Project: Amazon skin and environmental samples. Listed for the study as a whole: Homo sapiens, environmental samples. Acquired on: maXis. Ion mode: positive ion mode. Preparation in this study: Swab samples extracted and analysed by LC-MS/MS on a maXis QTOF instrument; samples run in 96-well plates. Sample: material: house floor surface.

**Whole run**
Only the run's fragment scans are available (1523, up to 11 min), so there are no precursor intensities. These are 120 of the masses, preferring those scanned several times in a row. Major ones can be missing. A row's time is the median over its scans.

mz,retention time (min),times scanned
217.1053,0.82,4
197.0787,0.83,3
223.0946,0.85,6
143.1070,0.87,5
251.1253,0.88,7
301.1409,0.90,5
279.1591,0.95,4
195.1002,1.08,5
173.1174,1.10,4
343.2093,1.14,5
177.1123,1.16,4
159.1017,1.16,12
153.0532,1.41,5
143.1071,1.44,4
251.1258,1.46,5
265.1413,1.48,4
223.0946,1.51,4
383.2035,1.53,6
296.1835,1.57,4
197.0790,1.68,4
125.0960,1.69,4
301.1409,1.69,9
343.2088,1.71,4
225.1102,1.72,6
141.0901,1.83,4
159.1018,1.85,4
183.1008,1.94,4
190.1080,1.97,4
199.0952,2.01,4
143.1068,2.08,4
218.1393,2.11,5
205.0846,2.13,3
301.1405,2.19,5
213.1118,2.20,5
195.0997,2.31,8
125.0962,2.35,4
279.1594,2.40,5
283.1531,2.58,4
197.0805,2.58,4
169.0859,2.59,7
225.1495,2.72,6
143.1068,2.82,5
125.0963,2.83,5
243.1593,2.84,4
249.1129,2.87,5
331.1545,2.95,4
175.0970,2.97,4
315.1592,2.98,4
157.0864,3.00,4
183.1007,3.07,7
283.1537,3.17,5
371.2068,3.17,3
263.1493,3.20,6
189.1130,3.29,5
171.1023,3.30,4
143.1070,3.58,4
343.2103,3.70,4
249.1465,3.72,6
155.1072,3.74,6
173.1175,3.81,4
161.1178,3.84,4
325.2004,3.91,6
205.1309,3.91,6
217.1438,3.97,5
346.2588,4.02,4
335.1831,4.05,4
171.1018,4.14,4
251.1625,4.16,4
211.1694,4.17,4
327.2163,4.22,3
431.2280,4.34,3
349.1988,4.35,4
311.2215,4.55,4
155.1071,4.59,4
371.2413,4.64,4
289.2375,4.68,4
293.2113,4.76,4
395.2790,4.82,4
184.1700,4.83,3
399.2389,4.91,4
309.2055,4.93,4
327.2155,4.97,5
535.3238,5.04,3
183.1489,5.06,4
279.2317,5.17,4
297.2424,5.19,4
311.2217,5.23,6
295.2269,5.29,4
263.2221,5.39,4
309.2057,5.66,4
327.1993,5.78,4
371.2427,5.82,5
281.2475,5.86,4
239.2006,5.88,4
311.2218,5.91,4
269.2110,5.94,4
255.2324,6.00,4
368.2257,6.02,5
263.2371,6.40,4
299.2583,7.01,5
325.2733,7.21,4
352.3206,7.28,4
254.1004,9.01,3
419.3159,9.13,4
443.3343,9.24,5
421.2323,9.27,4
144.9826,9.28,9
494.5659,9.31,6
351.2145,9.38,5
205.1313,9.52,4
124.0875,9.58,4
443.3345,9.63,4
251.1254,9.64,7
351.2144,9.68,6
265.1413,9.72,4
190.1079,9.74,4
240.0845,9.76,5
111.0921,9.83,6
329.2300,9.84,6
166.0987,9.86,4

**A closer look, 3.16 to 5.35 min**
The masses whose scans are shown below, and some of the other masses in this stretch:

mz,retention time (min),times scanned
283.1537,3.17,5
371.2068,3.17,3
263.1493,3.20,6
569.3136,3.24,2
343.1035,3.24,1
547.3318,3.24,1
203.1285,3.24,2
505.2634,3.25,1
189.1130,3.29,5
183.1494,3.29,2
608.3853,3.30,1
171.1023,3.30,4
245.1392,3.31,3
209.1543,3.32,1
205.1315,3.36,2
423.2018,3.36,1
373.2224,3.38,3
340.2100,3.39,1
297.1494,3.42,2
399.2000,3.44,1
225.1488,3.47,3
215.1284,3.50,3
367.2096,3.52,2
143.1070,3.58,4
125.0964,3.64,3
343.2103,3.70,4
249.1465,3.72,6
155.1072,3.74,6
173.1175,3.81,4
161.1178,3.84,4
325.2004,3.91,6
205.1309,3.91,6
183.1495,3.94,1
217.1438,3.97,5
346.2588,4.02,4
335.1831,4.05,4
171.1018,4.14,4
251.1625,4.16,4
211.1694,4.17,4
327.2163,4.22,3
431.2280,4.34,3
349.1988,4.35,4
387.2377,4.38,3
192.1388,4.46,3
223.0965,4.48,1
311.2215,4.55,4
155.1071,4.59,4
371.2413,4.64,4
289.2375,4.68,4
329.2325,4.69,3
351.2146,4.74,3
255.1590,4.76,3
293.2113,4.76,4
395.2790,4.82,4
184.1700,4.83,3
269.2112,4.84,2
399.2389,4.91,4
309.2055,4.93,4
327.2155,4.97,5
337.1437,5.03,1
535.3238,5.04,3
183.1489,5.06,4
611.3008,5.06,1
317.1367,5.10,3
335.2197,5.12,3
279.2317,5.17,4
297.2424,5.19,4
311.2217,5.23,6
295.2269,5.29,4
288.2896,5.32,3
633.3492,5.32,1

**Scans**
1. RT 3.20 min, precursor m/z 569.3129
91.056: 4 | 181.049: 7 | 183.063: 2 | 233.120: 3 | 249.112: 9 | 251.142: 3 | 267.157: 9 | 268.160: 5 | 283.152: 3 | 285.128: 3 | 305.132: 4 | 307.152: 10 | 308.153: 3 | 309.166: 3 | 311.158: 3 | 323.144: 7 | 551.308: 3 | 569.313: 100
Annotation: Best ion formula, uncertain: C24H50NaO13+. Another ion of the same compound would help confirm this.

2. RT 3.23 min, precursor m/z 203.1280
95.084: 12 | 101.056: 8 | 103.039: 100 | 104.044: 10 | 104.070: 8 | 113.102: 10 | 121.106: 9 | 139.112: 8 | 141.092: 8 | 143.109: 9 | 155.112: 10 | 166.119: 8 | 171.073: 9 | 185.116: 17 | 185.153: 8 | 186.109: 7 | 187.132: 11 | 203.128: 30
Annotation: Composition C10H19O4+; not identified further.
Fragment ions: 103.039 C4H7O3+ (loss of C6H12O); 139.112 C9H15O+ (loss of CH2O2 + H2O); 185.116 C10H17O3+ (loss of H2O); 203.128 precursor

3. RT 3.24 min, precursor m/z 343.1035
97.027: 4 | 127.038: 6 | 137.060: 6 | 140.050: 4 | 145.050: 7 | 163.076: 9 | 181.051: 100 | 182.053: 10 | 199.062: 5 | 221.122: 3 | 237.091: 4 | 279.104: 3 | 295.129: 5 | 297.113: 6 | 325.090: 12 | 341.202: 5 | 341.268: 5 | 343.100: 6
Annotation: Composition C15H19O9+; not identified further.
Fragment ions: 127.038 C6H7O3+; 137.060 C8H9O2+; 145.050 C6H9O4+ (loss of C9H10O5); 163.076 C10H11O2+ (loss of C5H8O7); 181.051 C9H9O4+ (loss of C6H10O5); 325.090 C15H17O8+ (loss of H2O); 343.100 precursor

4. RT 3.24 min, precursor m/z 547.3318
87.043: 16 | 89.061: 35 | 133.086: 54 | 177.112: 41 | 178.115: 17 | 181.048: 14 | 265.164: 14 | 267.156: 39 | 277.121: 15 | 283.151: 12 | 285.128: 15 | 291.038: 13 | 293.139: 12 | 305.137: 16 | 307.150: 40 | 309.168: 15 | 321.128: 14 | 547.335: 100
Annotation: Best ion formula, uncertain: C24H51O13+. This scan alone may not settle the call.

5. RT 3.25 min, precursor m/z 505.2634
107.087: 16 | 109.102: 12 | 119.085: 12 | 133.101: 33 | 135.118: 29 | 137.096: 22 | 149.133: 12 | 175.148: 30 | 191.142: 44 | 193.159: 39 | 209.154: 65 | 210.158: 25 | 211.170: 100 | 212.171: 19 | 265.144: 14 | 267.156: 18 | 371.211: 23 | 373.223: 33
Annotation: C24H41O11+; most likely C24H40O11 as [M+H]+. No structure assigned.
Fragment ions: 109.102 C8H13+; 119.085 C9H11+; 133.101 C10H13+; 135.118 C10H15+; 137.096 C9H13O+; 149.133 C11H17+; 175.148 C13H19+; 191.142 C13H19O+; 193.159 C13H21O+; 209.154 C13H21O2+; 211.170 C13H23O2+; 265.144 C15H21O4+; 373.223 C19H33O7+ (loss of C5H8O4)

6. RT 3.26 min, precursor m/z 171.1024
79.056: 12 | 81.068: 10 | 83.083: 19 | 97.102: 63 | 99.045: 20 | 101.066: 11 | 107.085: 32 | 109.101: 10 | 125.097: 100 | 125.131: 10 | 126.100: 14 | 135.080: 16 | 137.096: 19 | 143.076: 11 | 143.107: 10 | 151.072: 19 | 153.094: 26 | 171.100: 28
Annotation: Composition C9H15O3+; not identified further.
Fragment ions: 97.102 C7H13+ (loss of C2H2O3); 99.045 C5H7O2+ (loss of C4H8O); 107.085 C8H11+ (loss of CH2O2 + H2O); 109.101 C8H13+ (loss of CH2O3); 125.097 C8H13O+ (loss of CH2O2); 135.080 C9H11O+ (loss of 2 H2O); 143.107 C8H15O2+ (loss of CO); 171.100 precursor

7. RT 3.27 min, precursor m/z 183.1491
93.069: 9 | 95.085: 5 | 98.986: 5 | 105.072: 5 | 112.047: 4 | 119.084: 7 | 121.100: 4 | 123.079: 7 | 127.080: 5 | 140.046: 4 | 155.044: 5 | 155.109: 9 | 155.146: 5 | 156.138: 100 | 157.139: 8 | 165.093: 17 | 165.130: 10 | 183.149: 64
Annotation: C10H19N2O+; most likely C10H18N2O as [M+H]+. No structure assigned.
Fragment ions: 93.069 C7H9+ (loss of C3H10N2O); 95.085 C7H11+ (loss of C3H8N2O); 156.138 C9H18NO+ (loss of HCN); 183.149 precursor

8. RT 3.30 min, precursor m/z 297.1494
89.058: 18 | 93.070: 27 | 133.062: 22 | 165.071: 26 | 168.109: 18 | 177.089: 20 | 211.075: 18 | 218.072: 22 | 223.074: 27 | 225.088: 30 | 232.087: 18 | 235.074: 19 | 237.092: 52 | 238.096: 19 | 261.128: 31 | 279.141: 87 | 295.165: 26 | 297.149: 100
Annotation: Composition C19H21O3+; not identified further. This scan alone may not settle the call.

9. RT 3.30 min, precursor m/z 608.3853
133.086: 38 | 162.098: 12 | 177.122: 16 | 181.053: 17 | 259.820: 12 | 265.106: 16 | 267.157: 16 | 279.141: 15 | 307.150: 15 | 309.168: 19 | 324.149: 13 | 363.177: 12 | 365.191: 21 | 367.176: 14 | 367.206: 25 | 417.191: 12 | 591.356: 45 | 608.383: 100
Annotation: Composition C26H58NO14+; not identified further. This scan alone may not settle the call.

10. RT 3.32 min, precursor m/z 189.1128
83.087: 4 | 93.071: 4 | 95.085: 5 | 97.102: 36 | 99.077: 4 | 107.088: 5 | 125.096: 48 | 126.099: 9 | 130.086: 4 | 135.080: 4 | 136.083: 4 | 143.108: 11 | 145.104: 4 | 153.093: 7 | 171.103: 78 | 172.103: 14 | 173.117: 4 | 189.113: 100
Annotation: C9H17O4+; most likely C9H16O4 as [M+H]+. No structure assigned. This scan alone may not settle the call.
Fragment ions: 95.085 C7H11+ (loss of C2H6O4); 97.102 C7H13+ (loss of C2H4O4); 125.096 C8H13O+ (loss of CH2O2 + H2O); 135.080 C9H11O+ (loss of 3 H2O); 171.103 C9H15O3+ (loss of H2O); 189.113 precursor
Possible structures for C9H16O4 [M+H]+ (probability): Azelaic acid, O=C(O)CCCCCCCC(=O)O 0.29; none of these 0.71

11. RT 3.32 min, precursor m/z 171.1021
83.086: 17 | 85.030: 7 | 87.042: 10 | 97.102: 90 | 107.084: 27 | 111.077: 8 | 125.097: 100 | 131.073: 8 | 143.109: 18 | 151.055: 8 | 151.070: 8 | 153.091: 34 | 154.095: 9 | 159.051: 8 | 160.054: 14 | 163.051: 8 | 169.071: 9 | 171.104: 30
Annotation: Elutes with scan 10, and the two masses fit one molecule, C9H16O4, as [M+H]+ there and [M+H-H2O]+ here. The ion is then C9H15O3+.
Fragment ions: 83.086 C6H11+ (loss of C3H4O3); 97.102 C7H13+ (loss of C2H2O3); 125.097 C8H13O+ (loss of CH2O2); 153.091 C9H13O2+ (loss of H2O)

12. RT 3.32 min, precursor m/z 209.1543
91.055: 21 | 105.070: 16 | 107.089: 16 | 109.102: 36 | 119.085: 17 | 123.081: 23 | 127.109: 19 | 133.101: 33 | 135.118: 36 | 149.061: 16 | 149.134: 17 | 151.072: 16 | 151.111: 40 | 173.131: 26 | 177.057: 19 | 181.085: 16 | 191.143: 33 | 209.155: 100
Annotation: Composition C13H21O2+; not identified further.

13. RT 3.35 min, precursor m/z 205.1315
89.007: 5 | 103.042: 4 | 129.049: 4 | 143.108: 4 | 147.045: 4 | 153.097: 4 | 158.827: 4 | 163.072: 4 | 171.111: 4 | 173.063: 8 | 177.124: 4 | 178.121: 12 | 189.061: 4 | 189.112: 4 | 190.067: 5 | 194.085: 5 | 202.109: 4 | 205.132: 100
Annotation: Comes out with scan 7, and the two masses fit one molecule, C10H18N2O, as [M+H]+ there and [M+Na]+ here. So this ion is probably C10H18N2NaO+.

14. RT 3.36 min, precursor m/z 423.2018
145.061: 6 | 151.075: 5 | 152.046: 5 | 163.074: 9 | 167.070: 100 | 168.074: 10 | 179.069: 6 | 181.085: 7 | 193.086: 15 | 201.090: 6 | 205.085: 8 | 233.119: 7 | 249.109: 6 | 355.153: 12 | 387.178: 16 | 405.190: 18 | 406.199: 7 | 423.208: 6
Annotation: [M+H]+ of C22H30O8; best candidate, uncertain: 5,5'-Dimethoxysecoisolariciresinol, COc1cc(CC(CO)C(CO)Cc2cc(OC)c(O)c(OC)c2)cc(OC)c1O. Class: Dibenzylbutane lignans.
Fragment ions: 151.075 C9H11O2+; 167.070 C9H11O3+; 193.086 C11H13O3+; 201.090 C13H13O2+; 205.085 C12H13O3+; 355.153 C21H23O5+; 387.178 C22H27O6+ (loss of 2 H2O); 405.190 C22H29O7+ (loss of H2O)
Possible structures for C22H30O8 [M+H]+ (probability): 5,5'-Dimethoxysecoisolariciresinol, COc1cc(CC(CO)C(CO)Cc2cc(OC)c(O)c(OC)c2)cc(OC)c1O 0.55; none of these 0.45

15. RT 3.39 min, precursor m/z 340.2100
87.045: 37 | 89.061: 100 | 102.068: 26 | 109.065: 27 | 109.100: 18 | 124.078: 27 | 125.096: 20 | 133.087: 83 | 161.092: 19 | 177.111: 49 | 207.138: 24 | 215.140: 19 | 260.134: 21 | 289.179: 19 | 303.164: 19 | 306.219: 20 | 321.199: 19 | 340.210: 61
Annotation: Fragments with one fitting formula: 133.087 C6H13O3+. Often a marker: 133.087 (polyethylene glycol unit); isomers are possible. No confident formula. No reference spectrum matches.

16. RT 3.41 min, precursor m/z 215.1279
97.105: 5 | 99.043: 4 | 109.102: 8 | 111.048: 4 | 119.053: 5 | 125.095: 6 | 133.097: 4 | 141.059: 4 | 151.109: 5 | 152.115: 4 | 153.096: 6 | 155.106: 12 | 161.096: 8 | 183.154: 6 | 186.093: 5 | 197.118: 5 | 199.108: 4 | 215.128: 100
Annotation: C11H19O4+; most likely C11H18O4 as [M+H]+. No structure assigned.

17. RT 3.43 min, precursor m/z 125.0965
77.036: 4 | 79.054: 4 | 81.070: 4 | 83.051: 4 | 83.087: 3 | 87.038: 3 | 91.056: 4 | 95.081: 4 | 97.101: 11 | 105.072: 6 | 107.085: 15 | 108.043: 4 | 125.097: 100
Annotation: C8H13O+; most likely C8H12O as [M+H]+. No structure assigned.
Fragment ions: 79.054 C6H7+ (loss of C2H6O); 81.070 C6H9+ (loss of C2H4O); 97.101 C7H13+ (loss of CO); 107.085 C8H11+ (loss of H2O); 125.097 precursor
Possible structures for C8H12O [M+H]+ (probability): 1,5-Octadien-3-one, C=CC(=O)CC=CCC 0.17; 2,3-Dimethyl-2-cyclohexen-1-one, CC1=C(C)C(=O)CCC1 0.12; 2E,7-Octadienal, C=CCCCC=CC=O 0.07; 5-Methyl-3-methylene-5-hexen-2-one, C=C(C)CC(=C)C(C)=O 0.06; 6-methylhepta-3,4,6-trien-2-ol, C=C(C)C=C=CC(C)O 0.04; none of these 0.54

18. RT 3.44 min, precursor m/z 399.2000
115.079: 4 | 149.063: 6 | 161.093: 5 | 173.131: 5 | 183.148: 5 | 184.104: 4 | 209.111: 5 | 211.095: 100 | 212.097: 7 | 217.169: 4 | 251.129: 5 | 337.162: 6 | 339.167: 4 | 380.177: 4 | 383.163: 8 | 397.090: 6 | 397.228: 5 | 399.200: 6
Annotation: Best ion formula, uncertain: C18H32NaO8+.
Fragment ions: 161.093 C9H14NaO+; 211.095 C9H16NaO4+ (loss of C9H16O4); 337.162 C16H26NaO6+ (loss of C2H6O2); 399.200 precursor

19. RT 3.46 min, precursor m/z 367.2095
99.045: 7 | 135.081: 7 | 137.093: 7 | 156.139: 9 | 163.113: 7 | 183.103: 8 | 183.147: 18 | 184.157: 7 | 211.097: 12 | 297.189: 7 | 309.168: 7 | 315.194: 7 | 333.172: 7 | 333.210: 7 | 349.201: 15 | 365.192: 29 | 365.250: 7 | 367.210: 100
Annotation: Best ion formula, uncertain: C18H32NaO6+. Another ion of the same compound would help confirm this.

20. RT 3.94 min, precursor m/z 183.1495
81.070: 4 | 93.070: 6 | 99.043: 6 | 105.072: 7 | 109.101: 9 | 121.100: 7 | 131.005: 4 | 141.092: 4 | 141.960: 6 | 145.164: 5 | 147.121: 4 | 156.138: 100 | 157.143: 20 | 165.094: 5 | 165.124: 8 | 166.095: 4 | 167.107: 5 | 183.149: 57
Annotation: C10H19N2O+; most likely C10H18N2O as [M+H]+. No structure assigned.
Fragment ions: 81.070 C6H9+ (loss of C4H10N2O); 93.070 C7H9+ (loss of C3H10N2O); 109.101 C8H13+ (loss of C2H6N2O); 121.100 C9H13+ (loss of CH6N2O); 156.138 C9H18NO+ (loss of HCN); 183.149 precursor

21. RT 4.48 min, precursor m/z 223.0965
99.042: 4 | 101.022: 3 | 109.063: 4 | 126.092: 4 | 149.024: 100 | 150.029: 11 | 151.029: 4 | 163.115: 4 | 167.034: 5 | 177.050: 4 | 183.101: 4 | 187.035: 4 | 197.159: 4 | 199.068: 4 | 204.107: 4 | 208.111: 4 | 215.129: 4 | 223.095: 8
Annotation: C12H15O4+; most likely C12H14O4 as [M+H]+. No structure assigned.
Fragment ions: 149.024 C8H5O3+ (loss of C4H10O); 167.034 C8H7O4+ (loss of C4H8); 223.095 precursor
Possible structures for C12H14O4 [M+H]+ (probability): Diethyl phthalate, CCOC(=O)c1ccccc1C(=O)OCC 0.32; Monobutyl phthalate, CCCCOC(=O)c1ccccc1C(=O)O 0.04; none of these 0.64

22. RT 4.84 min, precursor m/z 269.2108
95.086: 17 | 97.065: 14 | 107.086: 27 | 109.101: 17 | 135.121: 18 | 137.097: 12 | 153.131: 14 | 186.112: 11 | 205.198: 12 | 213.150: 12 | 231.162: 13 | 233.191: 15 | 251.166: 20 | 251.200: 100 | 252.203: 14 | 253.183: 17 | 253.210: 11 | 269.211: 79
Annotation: Composition C16H29O3+; not identified further.
Fragment ions: 95.086 C7H11+ (loss of C9H18O3); 97.065 C6H9O+ (loss of C10H20O2); 107.086 C8H11+ (loss of C8H18O3); 109.101 C8H13+ (loss of C8H16O3); 137.097 C9H13O+ (loss of C7H16O2); 233.191 C16H25O+ (loss of 2 H2O); 251.200 C16H27O2+ (loss of H2O); 269.211 precursor

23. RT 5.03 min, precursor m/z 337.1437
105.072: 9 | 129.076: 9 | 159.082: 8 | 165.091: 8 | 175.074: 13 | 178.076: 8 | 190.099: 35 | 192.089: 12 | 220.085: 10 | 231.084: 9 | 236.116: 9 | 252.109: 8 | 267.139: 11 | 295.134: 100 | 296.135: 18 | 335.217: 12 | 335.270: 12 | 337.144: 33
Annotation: Composition C21H21O4+; not identified further.
Fragment ions: 165.091 C10H13O2+ (loss of C11H8O2); 190.099 C12H14O2+•; 267.139 C18H19O2+ (loss of C3H2O2); 295.134 C19H19O3+ (loss of C2H2O); 337.144 precursor

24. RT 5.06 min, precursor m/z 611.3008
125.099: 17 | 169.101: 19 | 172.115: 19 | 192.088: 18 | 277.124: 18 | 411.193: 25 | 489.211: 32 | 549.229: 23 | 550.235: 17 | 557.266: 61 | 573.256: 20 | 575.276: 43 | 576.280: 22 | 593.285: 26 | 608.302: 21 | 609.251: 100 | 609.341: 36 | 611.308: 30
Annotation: Neutral losses: 3 H2O to 557.266. Fragments with one fitting formula: 169.101 C13H13+. No confident formula. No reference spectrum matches.

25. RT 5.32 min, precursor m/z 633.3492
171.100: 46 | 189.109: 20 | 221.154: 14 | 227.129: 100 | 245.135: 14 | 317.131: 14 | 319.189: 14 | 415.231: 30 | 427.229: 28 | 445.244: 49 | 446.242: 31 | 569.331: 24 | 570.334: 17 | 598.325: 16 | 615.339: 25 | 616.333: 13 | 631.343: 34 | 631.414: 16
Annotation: Formula only (level 4): C30H45FN8O6, [M+H]+.
Fragment ions: 615.339 C30H44FN8O5+ (loss of H2O)

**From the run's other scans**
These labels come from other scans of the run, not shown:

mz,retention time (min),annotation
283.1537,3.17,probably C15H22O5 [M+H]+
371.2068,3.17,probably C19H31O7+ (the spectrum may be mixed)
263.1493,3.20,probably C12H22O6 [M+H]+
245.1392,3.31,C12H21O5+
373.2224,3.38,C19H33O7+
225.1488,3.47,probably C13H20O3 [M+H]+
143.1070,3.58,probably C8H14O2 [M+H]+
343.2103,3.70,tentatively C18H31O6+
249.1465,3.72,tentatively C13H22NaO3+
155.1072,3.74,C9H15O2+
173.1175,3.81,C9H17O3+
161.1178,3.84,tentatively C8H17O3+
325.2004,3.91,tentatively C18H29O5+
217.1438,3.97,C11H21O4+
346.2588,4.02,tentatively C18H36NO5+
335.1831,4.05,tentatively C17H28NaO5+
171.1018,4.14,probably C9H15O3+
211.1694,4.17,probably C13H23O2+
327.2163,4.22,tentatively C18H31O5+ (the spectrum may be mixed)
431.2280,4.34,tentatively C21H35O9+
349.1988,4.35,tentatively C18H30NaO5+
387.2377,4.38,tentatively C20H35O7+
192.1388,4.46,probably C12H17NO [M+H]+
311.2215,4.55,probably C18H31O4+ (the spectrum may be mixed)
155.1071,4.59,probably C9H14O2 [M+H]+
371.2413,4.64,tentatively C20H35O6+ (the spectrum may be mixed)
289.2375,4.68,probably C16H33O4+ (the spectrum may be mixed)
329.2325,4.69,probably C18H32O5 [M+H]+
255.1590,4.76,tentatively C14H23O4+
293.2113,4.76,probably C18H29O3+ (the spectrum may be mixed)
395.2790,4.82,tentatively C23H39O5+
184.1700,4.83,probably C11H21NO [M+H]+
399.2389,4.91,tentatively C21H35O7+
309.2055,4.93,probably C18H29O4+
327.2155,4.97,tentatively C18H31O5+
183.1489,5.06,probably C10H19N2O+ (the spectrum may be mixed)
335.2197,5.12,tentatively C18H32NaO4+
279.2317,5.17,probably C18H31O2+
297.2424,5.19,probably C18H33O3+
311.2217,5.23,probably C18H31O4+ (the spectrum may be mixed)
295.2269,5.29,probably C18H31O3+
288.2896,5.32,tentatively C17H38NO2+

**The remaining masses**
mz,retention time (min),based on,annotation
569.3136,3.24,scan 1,tentatively C24H50NaO13+
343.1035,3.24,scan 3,C15H19O9+
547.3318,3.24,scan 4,"tentatively C24H51O13+, in a PEG-type series, so probably a contaminant"
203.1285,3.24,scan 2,C10H19O4+
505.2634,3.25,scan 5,probably C24H40O11 [M+H]+
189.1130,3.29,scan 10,probably C9H16O4 [M+H]+
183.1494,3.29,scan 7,probably C10H18N2O [M+H]+
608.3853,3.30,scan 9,probably C26H58NO14+
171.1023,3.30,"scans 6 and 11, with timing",probably [M+H-H2O]+ of the molecule that gives 189.1130 (C9H16O4)
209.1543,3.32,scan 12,probably C13H21O2+
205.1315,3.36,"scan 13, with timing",probably [M+Na]+ of the molecule that gives 183.1494 (C10H18N2O)
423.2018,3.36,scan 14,"tentatively 5,5'-Dimethoxysecoisolariciresinol, C22H30O8 [M+H]+"
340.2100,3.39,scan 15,unknown
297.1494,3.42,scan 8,probably C19H21O3+
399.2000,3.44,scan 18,tentatively C18H32NaO8+
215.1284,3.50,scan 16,probably C11H18O4 [M+H]+
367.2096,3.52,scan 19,tentatively C18H32NaO6+
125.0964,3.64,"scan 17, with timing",probably [M+H-H2O]+ of the molecule that gives 143.1070 (C8H14O2)
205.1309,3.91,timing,probably [M+Na]+ of the molecule that gives 183.1495 (C10H18N2O)
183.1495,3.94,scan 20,probably C10H18N2O [M+H]+
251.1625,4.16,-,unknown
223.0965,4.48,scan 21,probably C12H14O4 [M+H]+
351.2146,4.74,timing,probably [M+Na]+ of the molecule that gives 329.2325 (C18H32O5)
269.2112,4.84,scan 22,C16H29O3+
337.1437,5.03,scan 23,C21H21O4+
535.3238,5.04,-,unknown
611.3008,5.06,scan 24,unknown
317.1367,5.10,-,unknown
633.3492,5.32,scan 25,probably C30H45FN8O6 [M+H]+

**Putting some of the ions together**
- At 3.29 min, 2 masses probably come from one molecule, C9H16O4: 189.1130 [M+H]+ and 171.1023 [M+H-H2O]+.
- At 3.29 min, 2 masses probably come from one molecule, C10H18N2O: 183.1494 [M+H]+ and 205.1315 [M+Na]+.
- At 3.58 min, 2 masses probably come from one molecule, C8H14O2: 143.1070 [M+H]+ and 125.0964 [M+H-H2O]+.
- At 3.94 min, 2 masses probably come from one molecule, C10H18N2O: 183.1495 [M+H]+ and 205.1309 [M+Na]+.
- At 4.69 min, 2 masses probably come from one molecule, C18H32O5: 329.2325 [M+H]+ and 351.2146 [M+Na]+.